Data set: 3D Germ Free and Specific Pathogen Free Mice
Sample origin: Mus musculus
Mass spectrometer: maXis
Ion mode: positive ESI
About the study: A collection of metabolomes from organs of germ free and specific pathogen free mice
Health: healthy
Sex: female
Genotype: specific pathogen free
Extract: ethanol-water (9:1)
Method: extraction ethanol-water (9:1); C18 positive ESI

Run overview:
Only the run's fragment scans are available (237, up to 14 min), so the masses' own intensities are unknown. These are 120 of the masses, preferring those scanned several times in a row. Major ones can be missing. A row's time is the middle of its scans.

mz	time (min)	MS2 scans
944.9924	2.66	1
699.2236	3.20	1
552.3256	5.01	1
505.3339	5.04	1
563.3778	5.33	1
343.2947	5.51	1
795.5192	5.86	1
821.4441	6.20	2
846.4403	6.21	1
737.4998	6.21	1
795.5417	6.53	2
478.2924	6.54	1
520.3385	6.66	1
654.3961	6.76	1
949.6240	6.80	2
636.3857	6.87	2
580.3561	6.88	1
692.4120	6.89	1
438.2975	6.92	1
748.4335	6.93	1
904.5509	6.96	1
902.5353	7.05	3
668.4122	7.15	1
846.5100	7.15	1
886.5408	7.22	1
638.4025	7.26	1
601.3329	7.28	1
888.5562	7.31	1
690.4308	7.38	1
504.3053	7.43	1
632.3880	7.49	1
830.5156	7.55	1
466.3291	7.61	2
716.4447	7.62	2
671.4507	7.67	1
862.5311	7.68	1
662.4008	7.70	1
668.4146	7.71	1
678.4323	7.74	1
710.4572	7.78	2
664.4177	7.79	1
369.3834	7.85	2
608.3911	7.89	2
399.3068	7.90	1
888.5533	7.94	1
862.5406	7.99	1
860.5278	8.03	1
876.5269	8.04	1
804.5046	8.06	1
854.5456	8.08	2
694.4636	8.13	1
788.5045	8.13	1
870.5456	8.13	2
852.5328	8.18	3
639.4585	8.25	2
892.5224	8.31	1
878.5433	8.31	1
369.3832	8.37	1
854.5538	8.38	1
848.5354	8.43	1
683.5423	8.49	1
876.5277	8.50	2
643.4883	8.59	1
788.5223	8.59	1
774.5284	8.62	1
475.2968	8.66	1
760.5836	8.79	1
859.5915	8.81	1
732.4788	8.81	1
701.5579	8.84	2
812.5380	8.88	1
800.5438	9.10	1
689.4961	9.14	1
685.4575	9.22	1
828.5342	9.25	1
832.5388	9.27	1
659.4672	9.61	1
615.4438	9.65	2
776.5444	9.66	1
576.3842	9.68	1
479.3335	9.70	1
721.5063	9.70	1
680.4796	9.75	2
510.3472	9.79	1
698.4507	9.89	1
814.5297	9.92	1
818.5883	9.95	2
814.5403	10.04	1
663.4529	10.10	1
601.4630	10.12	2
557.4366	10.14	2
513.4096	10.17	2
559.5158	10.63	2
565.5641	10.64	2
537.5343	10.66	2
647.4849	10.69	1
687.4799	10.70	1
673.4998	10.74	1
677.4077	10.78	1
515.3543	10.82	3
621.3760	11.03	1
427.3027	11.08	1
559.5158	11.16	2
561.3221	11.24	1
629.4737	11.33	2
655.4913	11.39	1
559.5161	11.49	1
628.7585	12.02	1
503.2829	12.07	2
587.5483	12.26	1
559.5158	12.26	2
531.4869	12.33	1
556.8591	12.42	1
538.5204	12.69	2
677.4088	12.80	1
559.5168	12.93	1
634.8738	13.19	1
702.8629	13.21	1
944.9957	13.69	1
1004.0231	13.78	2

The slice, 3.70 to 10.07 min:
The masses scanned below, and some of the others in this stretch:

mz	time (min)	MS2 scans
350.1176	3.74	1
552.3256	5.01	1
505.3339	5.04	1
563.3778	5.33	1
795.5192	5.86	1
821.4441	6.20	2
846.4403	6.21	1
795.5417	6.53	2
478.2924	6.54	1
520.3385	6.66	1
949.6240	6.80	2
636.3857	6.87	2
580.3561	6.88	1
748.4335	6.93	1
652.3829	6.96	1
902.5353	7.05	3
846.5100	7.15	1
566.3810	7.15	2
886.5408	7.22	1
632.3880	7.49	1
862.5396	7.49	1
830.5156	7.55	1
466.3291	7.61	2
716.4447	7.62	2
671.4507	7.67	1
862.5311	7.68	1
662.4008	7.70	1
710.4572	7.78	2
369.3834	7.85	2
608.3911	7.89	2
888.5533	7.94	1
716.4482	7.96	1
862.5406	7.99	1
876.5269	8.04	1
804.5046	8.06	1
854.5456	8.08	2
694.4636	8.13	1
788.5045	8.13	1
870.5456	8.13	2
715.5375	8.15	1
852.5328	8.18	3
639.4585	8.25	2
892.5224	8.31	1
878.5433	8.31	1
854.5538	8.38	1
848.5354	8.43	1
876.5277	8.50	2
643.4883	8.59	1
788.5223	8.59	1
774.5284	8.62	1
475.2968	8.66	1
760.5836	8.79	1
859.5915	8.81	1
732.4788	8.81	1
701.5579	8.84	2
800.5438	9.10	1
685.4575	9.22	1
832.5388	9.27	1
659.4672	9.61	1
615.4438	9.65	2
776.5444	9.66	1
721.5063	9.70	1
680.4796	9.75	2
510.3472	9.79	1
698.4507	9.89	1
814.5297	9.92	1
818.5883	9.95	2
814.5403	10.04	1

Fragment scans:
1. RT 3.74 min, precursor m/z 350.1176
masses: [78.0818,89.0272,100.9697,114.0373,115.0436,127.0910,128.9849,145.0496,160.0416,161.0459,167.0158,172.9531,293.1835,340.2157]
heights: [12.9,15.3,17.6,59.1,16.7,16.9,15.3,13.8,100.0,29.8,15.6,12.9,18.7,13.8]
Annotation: Tentative composition C16H20N3O4S+. This scan alone may not settle the call.

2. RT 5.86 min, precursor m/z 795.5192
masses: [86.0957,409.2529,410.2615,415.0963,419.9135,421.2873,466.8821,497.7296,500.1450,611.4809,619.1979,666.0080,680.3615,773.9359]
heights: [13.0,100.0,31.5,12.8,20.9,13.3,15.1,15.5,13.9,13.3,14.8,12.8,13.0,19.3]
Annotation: Small ions: 86.0957 C5H12N+. No confident formula. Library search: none.

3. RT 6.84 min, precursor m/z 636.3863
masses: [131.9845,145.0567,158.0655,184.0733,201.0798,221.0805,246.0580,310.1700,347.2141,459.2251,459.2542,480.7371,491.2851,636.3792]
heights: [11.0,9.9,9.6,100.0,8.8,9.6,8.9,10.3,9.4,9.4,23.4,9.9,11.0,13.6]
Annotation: Tentative composition C31H59NO10P+. Estimated probability 0.54.
Peaks:
  131.9845 = C3H3NO3P+
  221.0805 = C12H13O4+

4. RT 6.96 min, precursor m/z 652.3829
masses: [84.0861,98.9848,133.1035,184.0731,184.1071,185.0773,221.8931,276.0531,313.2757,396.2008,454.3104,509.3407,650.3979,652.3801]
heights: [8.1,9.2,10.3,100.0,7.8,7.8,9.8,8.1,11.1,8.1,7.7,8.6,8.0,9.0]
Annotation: Tentative composition C31H59NO11P+.
Peaks:
  98.9848 = H4O4P+
  313.2757 = C22H35N+•
  454.3104 = C25H45NO4P+
  509.3407 = C29H50O5P+
  652.3801 = C31H59NO11P+ precursor

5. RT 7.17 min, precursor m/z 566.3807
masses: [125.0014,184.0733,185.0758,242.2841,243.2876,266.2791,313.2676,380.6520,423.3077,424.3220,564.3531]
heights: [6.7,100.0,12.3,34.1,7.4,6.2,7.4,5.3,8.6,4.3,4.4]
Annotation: The ion is C28H57NO8P+. Estimated probability 0.94. Class: Glycerophospholipids.
Peaks:
  242.2841 = C16H36N+

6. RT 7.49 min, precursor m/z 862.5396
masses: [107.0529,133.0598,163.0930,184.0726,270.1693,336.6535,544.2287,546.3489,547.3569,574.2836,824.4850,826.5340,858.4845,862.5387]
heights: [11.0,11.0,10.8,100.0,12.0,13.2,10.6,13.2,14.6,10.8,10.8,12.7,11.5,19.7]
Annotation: Tentative composition C44H81NO13P+. This scan alone may not settle the call.

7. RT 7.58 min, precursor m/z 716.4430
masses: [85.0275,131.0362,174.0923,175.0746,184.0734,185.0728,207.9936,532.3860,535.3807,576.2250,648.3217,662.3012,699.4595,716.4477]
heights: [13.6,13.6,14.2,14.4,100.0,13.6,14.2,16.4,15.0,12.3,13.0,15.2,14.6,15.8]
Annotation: Small ions: 85.0275 C4H5O2+. No confident formula. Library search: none.

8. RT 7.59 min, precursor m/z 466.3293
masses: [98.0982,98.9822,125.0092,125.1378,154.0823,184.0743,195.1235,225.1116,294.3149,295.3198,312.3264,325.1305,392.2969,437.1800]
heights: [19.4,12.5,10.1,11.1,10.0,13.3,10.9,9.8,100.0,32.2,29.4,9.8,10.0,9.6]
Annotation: Probably LPE O-18:1, C23H48NO6P, as [M+H]+. Estimated probability 0.74.
Peaks:
  294.3149 = C20H40N+
  312.3264 = C20H42NO+

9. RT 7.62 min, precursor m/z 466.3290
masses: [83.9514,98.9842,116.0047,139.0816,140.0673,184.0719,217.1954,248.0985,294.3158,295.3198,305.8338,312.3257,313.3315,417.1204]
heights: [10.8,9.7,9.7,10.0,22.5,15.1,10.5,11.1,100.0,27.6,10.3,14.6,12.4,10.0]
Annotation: The ion is C23H49NO6P+. Estimated probability 0.94. Class: Glycerophospholipids.
Peaks:
  98.9842 = H4O4P+
  217.1954 = C16H25+
  294.3158 = C20H40N+
  312.3257 = C20H42NO+

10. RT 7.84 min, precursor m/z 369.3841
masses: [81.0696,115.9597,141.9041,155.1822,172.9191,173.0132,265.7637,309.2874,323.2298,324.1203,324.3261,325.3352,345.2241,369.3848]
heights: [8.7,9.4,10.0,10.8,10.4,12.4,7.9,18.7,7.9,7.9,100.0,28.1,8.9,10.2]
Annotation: Ion C23H49N2O+, likely [M+H]+ of C23H48N2O; structure open. Estimated probability 0.80.
Peaks:
  81.0696 = C6H9+
  324.3261 = C21H42NO+ (loss of C2H7N)
  369.3848 = C23H49N2O+ precursor
Ranked candidates for C23H48N2O [M+H]+:
  Stearamidopropyl dimethylamine, CCCCCCCCCCCCCCCCCC(=O)NCCCN(C)C, p=0.39
  N-[3-(dimethylamino)propyl]-16-methylheptadecanamide, CC(C)CCCCCCCCCCCCCCC(=O)NCCCN(C)C, p=0.16
  N-[1-(dimethylamino)propan-2-yl]octadecanamide, CCCCCCCCCCCCCCCCCC(=O)NC(C)CN(C)C, p=0.04
  none of these, p=0.41

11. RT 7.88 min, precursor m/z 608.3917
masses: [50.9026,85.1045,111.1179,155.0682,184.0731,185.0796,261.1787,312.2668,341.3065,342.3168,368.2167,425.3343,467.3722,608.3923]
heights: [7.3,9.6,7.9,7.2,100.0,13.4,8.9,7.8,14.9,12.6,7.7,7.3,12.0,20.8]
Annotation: Tentative composition C30H59NO9P+. Estimated probability 0.57. Class: Glycerophospholipids.
Peaks:
  312.2668 = C22H34N+
  341.3065 = C21H41O3+
  467.3722 = C28H51O5+
  608.3923 = C30H59NO9P+ precursor

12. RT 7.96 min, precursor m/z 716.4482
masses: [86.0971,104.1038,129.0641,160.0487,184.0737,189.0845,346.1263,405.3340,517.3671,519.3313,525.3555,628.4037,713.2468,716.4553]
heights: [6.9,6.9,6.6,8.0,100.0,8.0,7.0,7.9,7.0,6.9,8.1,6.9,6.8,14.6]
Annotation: Tentative composition C37H67NO10P+. Estimated probability 0.57. Class: Glycerophospholipids.
Peaks:
  86.0971 = C5H12N+
  346.1263 = C11H25NO9P+
  405.3340 = C26H45O3+
  525.3555 = C26H54O8P+
  716.4553 = C37H67NO10P+ precursor

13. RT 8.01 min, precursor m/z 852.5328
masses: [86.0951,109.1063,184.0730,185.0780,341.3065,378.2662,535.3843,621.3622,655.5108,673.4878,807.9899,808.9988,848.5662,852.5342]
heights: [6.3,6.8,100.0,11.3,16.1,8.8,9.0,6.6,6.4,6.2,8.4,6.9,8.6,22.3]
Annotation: Tentative composition C46H79NO11P+. This scan alone may not settle the call. Estimated probability 0.56.
Peaks:
  341.3065 = C21H41O3+
  378.2662 = C22H36NO4+
  852.5342 = C46H79NO11P+ precursor

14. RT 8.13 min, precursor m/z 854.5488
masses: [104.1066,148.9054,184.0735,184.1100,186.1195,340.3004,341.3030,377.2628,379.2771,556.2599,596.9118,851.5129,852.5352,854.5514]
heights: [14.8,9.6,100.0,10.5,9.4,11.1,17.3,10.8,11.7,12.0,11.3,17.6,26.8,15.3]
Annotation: Tentative composition C46H81NO11P+. This scan alone may not settle the call. Estimated probability 0.83.
Peaks:
  104.1066 = C5H14NO+
  184.1100 = C6H19NO3P+
  340.3004 = C24H38N+
  341.3030 = C21H41O3+
  854.5514 = C46H81NO11P+ precursor

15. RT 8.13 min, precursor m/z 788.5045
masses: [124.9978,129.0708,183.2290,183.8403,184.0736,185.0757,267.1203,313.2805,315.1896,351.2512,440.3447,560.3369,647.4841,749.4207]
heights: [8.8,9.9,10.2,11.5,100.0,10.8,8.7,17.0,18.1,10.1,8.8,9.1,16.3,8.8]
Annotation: Losses from the precursor: C2H8NO4P to 647.4841. Small ions: 129.0708 C10H9+. No confident formula. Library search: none.

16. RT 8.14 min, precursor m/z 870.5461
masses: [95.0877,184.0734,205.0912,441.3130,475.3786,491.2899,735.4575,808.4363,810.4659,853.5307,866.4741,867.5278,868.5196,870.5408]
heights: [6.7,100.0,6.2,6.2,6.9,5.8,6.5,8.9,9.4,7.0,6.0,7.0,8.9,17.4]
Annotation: Tentative composition C46H81NO12P+. Estimated probability 0.57. Class: Glycerophospholipids.
Peaks:
  475.3786 = C30H51O4+
  491.2899 = C28H44O5P+
  735.4575 = C41H68O9P+
  870.5408 = C46H81NO12P+ precursor

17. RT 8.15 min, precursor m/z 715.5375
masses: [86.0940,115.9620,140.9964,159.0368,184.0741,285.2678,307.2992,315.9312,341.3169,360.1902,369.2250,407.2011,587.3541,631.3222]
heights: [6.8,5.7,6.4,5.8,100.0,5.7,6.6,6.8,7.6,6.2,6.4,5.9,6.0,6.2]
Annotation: Tentative composition C39H76N2O7P+. Estimated probability 0.81.
Peaks:
  307.2992 = C21H39O+
  341.3169 = C20H41N2O2+

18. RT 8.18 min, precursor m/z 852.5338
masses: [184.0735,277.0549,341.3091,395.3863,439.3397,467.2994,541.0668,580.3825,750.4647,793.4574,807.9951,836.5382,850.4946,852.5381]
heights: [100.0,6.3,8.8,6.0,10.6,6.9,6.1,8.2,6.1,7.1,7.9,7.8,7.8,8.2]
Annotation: Tentative composition C46H79NO11P+. This scan alone may not settle the call. Estimated probability 0.76.
Peaks:
  395.3863 = C26H51O2+
  439.3397 = C26H47O5+
  467.2994 = C26H43O7+
  580.3825 = C32H54NO8+
  852.5381 = C46H79NO11P+ precursor
Ranked candidates for C46H78NO11P [M+H]+:
  CCC=CCC=CCC=CCC=CCCCCC(=O)OCC(COP(=O)([O-])OCC[N+](C)(C)C)OC(=O)CCCCCCC1C(=O)CC(O)C1C=CC(O)CCCCC, p=0.05
  CCCCCC=CCC=CCC=CCCCCC(=O)OCC(COP(=O)([O-])OCC[N+](C)(C)C)OC(=O)CCCC=CCC1C(=O)CC(O)C1C=CC(O)CCCCC, p=0.05
  none of these, p=0.90

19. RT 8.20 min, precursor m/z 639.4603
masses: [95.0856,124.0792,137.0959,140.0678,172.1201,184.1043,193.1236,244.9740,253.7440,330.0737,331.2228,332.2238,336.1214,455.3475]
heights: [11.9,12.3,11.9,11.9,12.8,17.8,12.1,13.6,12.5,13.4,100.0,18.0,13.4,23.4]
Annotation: Tentative composition C38H64NaO6+. This scan alone may not settle the call.

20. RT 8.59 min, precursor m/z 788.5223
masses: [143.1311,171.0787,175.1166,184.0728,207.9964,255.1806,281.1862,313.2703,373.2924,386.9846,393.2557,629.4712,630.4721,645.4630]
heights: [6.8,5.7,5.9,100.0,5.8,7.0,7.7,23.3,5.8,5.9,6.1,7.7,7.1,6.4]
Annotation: Tentative composition C45H75NO8P+. Estimated probability 0.81.
Peaks:
  171.0787 = C5H16O4P+
  281.1862 = C13H30O4P+
  629.4712 = C39H66O4P+
  645.4630 = C39H66O5P+

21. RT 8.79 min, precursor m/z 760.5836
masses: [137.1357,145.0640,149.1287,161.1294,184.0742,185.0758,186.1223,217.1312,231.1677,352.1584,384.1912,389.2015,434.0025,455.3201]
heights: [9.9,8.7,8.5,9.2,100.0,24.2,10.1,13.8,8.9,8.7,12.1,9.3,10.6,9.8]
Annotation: [M+H]+ of PC 34:1, C42H82NO8P (rule-based lipid annotation). Sum composition; the individual chains are not resolved.
Peaks:
  145.0640 = C10H9O+

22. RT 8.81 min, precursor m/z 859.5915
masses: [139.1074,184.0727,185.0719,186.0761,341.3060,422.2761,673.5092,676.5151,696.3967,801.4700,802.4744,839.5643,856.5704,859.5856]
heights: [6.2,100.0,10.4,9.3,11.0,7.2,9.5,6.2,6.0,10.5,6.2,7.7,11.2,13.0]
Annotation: Tentative composition C46H85NO11P+. What was isolated is the M+1 isotope of that ion. Estimated probability 0.66.

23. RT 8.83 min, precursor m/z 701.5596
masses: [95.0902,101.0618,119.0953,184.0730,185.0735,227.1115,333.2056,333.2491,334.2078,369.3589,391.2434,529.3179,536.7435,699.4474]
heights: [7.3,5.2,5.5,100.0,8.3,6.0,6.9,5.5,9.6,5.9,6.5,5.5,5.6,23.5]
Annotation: Fragments are those of a sphingomyelin. Mass fits SM 34:2;O2, C39H77N2O6P, as [M+H]+.

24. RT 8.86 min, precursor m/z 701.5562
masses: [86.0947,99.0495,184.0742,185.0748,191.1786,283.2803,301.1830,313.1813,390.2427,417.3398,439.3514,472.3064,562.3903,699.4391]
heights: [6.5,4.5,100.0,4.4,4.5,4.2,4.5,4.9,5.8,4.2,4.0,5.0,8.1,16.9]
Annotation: [M+H]+ of SM 34:2;O2, C39H77N2O6P (rule-based lipid annotation).
Peaks:
  191.1786 = C14H23+
  390.2427 = C19H37NO5P+

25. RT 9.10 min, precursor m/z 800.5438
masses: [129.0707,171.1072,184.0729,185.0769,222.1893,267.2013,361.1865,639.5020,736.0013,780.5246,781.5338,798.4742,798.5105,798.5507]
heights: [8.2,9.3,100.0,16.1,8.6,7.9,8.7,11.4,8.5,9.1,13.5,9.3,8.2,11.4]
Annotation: Tentative composition C43H79NO10P+. Estimated probability 0.86. Class: Glycerophospholipids.
Peaks:
  129.0707 = C10H9+

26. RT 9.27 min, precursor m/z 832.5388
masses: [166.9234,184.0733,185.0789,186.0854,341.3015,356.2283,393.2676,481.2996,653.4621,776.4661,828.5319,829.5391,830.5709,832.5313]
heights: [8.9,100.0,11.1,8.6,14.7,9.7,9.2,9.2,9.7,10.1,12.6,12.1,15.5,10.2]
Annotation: No confident formula. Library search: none.

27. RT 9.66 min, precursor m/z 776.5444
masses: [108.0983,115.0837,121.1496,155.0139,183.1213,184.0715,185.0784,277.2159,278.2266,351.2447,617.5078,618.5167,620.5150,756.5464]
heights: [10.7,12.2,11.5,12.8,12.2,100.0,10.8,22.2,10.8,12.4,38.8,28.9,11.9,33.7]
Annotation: Tentative composition C41H79NO10P+.

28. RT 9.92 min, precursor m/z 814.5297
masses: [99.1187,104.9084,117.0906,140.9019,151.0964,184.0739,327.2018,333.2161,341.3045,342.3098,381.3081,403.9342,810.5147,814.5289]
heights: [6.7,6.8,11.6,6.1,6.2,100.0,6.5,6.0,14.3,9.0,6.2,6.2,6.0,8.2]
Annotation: Tentative composition C45H78NNaO8P+. This ion alone may not settle the call. Estimated probability 0.58.
Peaks:
  117.0906 = C6H13O2+
  151.0964 = C6H15O4+
  333.2161 = C15H35NaO4P+
  341.3045 = C21H41O3+
  814.5289 = C45H78NNaO8P+ precursor

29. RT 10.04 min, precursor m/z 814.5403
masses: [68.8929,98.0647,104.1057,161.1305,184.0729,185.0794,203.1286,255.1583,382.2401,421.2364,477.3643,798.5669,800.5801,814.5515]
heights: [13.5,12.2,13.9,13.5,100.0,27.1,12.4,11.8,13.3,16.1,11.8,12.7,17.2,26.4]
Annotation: Level 4: C47H77NO8P+.
Peaks:
  203.1286 = C10H19O4+
  255.1583 = C14H23O4+

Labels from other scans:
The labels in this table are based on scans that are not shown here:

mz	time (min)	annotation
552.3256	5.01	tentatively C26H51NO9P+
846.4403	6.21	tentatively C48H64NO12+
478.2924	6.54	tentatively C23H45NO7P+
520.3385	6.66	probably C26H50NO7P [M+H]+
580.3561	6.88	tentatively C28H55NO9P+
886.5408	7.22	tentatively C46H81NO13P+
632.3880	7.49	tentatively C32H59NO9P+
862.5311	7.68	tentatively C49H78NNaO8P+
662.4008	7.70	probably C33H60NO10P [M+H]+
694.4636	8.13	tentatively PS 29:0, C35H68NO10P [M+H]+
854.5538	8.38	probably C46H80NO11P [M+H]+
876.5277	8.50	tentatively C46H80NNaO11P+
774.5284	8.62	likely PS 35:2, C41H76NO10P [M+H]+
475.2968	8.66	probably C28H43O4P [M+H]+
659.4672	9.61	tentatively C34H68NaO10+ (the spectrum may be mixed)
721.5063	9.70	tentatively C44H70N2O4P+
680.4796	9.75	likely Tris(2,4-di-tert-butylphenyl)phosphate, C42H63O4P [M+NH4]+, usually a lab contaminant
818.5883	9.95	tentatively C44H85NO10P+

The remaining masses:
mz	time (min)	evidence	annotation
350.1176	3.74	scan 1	tentatively C16H20N3O4S+
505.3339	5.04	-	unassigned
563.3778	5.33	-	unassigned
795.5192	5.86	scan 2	unassigned
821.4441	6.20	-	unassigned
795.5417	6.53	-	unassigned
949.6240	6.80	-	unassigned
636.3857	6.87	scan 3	tentatively C31H59NO10P+
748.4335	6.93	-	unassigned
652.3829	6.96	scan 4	tentatively C31H59NO11P+
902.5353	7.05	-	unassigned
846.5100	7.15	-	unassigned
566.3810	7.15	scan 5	C28H57NO8P+
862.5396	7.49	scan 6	tentatively C44H81NO13P+
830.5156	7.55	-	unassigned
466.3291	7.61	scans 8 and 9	likely LPE O-18:1, C23H48NO6P [M+H]+
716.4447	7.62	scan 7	unassigned
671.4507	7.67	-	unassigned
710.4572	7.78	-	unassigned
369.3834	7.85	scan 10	probably C23H48N2O [M+H]+
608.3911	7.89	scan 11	tentatively C30H59NO9P+
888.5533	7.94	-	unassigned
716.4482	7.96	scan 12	tentatively C37H67NO10P+
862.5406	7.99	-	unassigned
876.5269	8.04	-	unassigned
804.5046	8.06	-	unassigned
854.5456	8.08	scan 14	tentatively C46H81NO11P+
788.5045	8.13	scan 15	unassigned
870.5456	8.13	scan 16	tentatively C46H81NO12P+
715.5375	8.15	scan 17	tentatively C39H76N2O7P+
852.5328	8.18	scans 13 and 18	tentatively C46H79NO11P+
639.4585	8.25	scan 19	tentatively C38H64NaO6+
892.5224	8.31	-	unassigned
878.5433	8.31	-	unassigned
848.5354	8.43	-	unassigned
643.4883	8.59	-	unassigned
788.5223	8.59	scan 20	tentatively C45H75NO8P+
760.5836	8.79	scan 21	PC 34:1, C42H82NO8P [M+H]+
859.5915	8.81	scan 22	perhaps an isotope peak of C46H85NO11P+
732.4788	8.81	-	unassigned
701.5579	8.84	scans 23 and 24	SM 34:2;O2, C39H77N2O6P [M+H]+
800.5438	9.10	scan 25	tentatively C43H79NO10P+
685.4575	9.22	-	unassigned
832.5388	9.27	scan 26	unassigned
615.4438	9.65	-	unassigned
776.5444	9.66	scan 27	tentatively C41H79NO10P+
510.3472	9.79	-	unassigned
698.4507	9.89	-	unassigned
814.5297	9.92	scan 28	tentatively C45H78NNaO8P+
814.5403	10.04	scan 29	C47H77NO8P+